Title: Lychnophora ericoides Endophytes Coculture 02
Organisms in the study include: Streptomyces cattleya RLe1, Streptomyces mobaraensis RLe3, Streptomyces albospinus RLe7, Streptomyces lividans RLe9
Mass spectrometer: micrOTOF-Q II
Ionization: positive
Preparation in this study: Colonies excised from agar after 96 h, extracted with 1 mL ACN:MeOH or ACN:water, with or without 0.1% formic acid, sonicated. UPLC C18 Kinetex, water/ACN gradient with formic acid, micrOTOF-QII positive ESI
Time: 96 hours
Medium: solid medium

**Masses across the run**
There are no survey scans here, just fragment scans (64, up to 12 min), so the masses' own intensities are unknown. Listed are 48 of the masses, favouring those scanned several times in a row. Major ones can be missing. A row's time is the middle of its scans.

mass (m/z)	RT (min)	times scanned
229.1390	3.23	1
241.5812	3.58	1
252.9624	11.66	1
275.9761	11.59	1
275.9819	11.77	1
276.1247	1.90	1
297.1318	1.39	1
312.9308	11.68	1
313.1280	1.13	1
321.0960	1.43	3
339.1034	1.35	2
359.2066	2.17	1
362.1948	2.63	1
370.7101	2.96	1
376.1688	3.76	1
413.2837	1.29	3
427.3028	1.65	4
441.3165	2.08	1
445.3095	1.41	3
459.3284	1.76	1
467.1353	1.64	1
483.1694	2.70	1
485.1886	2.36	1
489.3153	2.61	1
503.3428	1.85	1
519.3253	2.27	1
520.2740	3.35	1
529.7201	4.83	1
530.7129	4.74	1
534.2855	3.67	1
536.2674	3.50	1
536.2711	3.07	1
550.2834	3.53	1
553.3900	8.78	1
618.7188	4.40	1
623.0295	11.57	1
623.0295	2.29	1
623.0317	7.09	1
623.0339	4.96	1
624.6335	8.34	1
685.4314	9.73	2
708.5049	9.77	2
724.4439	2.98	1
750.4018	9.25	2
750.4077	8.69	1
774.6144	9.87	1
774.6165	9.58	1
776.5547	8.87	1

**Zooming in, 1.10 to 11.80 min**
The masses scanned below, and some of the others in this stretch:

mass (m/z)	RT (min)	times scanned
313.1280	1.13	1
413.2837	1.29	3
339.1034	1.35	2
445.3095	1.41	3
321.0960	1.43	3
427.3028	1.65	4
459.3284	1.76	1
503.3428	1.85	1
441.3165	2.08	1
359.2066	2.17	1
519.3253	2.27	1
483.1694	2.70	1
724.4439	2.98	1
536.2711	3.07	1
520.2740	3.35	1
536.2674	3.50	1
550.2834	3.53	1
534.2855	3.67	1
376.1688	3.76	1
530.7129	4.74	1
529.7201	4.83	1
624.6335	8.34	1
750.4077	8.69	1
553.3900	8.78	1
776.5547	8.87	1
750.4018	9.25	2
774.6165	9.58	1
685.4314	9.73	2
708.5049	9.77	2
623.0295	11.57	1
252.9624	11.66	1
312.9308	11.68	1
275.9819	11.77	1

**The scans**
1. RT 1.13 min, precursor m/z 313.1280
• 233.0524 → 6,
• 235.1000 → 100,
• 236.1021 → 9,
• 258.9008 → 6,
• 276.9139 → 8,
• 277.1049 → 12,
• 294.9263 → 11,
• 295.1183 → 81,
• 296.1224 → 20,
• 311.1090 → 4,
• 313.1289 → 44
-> Neutral losses: H2O to 295.1183, 2 H2O to 277.1049. Ranked ion formulas (unconfirmed): C14H18N4NaO3+ 0.13.

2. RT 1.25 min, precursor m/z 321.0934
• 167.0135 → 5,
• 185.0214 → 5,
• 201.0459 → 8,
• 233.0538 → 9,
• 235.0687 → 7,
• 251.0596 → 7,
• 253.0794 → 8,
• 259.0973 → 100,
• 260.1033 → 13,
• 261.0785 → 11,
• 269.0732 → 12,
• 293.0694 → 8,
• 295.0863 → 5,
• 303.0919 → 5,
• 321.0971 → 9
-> Ranked ion formulas (unconfirmed): C15H17N2O4S+ 0.08.

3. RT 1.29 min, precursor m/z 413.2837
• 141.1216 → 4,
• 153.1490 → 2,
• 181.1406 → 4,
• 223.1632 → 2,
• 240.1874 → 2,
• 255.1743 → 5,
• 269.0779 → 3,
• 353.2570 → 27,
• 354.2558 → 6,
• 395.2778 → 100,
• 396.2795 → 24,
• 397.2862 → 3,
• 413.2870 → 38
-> Neutral formula C19H36N6O4 ([M+H]+); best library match Leupeptin analogue LVR (or VLR), SMILES CC(=O)NC(CC(C)C)C(=O)NC(C(=O)NC(C=O)CCCN=C(N)N)C(C)C. Isomers are not excluded.
Peak assignments:
- 353.2570: C18H33N4O3+ (loss of CH4N2O)
- 395.2778: C19H35N6O3+ (loss of H2O)
- 413.2870: C19H37N6O4+ (precursor)

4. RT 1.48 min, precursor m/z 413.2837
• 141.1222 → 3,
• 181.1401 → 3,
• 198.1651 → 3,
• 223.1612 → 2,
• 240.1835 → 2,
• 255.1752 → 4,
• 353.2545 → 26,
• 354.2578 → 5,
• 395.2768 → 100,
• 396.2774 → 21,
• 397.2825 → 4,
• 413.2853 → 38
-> Neutral formula C19H36N6O4 ([M+H]+); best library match Leupeptin analogue LVR (or VLR), SMILES CC(=O)NC(CC(C)C)C(=O)NC(C(=O)NC(C=O)CCCN=C(N)N)C(C)C. Isomers are not excluded.
Peak assignments:
- 353.2545: C18H33N4O3+ (loss of CH4N2O)
- 395.2768: C19H35N6O3+ (loss of H2O)
- 413.2853: C19H37N6O4+ (precursor)

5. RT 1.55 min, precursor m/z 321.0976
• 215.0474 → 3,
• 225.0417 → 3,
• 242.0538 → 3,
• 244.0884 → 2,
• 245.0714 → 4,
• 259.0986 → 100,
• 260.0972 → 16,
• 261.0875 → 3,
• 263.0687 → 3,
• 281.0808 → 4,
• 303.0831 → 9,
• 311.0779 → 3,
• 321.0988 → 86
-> Ranked ion formulas (unconfirmed): C17H13N4O3+ 0.60. If C17H13N4O3+: peaks explained: 259.0986 C16H11N4+, 245.0714 C16H9N2O+.

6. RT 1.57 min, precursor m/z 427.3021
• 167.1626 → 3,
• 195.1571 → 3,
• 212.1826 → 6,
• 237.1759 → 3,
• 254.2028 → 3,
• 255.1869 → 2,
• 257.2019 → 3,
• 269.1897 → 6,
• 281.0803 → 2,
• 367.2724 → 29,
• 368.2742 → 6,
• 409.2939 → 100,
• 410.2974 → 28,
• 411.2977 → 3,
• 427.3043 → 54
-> [M+H]+ of C20H38N6O4; probably leupeptin, CC(=O)NC(CC(C)C)C(=O)NC(CC(C)C)C(=O)NC(C=O)CCCNC(=N)N or a near isomer. This scan alone may not settle the call.
Peak assignments:
- 367.2724: C19H35N4O3+ (loss of CH4N2O)
- 409.2939: C20H37N6O3+ (loss of H2O)
- 427.3043: C20H39N6O4+ (precursor)

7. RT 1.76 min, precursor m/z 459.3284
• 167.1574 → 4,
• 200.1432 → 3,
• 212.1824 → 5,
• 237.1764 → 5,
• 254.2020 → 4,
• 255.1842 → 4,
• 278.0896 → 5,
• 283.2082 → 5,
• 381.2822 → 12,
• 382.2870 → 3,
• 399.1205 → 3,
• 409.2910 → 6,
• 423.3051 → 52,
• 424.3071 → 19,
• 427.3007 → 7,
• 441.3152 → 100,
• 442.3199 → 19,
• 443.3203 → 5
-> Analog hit: Leupeptin Pr-LL | CCC(=O)NC(CC(C)C)C(=O)NC(CC(C)C)C(=O)NC(C=O)CCCN=C(N)N | [M+H]+ | delta +18.0106 | +H2O. That gives C21H43N6O5+. Treat the relationship as a lead only.
Peak assignments:
- 255.1842: C12H23N4O2+
- 381.2822: C15H37N6O5+ (loss of C6H6)
- 423.3051: C21H39N6O3+ (loss of 2 H2O)
- 441.3152: C21H41N6O4+ (loss of H2O)

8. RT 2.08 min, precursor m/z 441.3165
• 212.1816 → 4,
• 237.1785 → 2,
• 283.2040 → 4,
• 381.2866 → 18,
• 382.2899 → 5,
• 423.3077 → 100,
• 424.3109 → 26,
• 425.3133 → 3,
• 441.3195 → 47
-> [M+H]+, C21H40N6O4, CCC(=O)NC(CC(C)C)C(=O)NC(CC(C)C)C(=O)NC(C=O)CCCN=C(N)N, Leupeptin Pr-LL [level 2] Regioisomers cannot be ruled out by MS2.
Peak assignments:
- 381.2866: C20H37N4O3+ (loss of CH4N2O)
- 423.3077: C21H39N6O3+ (loss of H2O)
- 441.3195: C21H41N6O4+ (precursor)

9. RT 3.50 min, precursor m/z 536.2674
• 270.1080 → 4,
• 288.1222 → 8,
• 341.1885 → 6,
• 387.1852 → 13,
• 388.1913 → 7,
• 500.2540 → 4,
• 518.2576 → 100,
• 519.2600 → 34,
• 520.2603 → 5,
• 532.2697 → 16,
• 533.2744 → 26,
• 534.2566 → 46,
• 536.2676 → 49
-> Neutral losses: H2O to 518.2576. Ranked ion formulas (unconfirmed): C28H42NO7S+ 0.51. If right, neutral C28H41NO7S, [M+H]+. If C28H42NO7S+: assigned product ions: 518.2576 C28H40NO6S+, 387.1852 C19H31O6S+, 341.1885 C25H25O+, 288.1222 C16H18NO4+.

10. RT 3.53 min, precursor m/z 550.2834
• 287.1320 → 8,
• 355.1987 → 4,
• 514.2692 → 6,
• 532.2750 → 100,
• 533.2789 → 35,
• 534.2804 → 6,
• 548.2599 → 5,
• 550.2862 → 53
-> Neutral losses: H2O to 532.2750. Ranked ion formulas (unconfirmed): C32H40NO7+ 0.53. If right, neutral C32H39NO7, [M+H]+.

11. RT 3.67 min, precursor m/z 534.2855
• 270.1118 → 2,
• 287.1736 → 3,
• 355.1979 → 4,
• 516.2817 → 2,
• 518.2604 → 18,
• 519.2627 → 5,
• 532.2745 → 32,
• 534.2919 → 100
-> Ranked ion formulas (unconfirmed): C25H44NO11+ 0.10.

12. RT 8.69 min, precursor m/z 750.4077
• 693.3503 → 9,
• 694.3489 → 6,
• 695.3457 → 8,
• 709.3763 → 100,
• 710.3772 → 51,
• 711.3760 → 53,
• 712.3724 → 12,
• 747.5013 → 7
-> Ranked ion formulas (unconfirmed): C39H60NO13+ 0.10.

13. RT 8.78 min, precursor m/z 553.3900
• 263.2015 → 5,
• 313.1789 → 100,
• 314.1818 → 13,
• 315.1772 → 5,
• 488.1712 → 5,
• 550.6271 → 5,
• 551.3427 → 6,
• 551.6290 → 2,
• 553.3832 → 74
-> C30H58NaO5S+; most likely C30H58O5S as [M+Na]+. No structure assigned.
Peak assignments:
- 313.1789: C15H30NaO3S+
- 553.3832: C30H58NaO5S+ (precursor)
Candidates for C30H58O5S [M+Na]+, with the chance of each:
- Didodecyl 3,3'-sulphinylbispropionate, CCCCCCCCCCCCOC(=O)CC[S+]([O-])CCC(=O)OCCCCCCCCCCCC 0.37
- other 0.63

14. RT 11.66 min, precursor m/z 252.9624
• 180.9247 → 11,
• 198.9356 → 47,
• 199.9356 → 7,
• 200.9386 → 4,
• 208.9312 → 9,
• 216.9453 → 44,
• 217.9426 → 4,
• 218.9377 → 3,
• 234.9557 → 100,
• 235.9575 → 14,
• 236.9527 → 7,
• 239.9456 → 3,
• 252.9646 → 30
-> Reads as inorganic or metal-containing ion.

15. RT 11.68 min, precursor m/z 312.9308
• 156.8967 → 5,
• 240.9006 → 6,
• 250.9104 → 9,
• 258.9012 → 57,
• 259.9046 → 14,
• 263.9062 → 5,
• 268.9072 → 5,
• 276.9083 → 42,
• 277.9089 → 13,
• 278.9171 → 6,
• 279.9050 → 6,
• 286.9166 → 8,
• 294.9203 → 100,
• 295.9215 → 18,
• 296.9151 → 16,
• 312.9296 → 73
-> Reads as inorganic or metal-containing ion.

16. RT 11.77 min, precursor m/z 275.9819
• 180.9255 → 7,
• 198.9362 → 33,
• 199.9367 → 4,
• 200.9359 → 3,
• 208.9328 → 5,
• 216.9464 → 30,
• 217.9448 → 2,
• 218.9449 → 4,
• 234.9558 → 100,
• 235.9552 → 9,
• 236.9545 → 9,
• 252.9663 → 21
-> Reads as inorganic or metal-containing ion.

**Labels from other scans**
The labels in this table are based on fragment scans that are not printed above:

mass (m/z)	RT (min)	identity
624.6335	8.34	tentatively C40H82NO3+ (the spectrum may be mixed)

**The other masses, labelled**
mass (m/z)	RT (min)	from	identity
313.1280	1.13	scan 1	unknown
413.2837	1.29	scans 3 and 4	putatively Leupeptin analogue LVR (or VLR) or an isomer, C19H36N6O4 [M+H]+
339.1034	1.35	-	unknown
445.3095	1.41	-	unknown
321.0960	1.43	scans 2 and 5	unknown
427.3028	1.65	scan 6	likely leupeptin or an isomer, C20H38N6O4 [M+H]+
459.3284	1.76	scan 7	C21H43N6O5+
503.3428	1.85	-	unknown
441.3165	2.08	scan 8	putatively Leupeptin Pr-LL or an isomer, C21H40N6O4 [M+H]+, usually a lab contaminant
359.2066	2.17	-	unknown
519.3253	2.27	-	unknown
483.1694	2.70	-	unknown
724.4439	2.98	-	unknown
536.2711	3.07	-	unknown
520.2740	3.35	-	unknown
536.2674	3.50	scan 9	unknown
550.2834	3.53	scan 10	unknown
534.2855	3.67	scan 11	unknown
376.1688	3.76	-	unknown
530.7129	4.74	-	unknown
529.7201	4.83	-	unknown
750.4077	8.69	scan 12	unknown
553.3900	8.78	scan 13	probably C30H58O5S [M+Na]+
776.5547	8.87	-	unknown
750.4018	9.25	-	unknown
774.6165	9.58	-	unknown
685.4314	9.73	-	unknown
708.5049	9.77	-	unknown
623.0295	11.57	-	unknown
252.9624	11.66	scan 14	probably an inorganic or metal-containing ion
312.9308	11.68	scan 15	probably an inorganic or metal-containing ion
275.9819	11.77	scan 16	probably an inorganic or metal-containing ion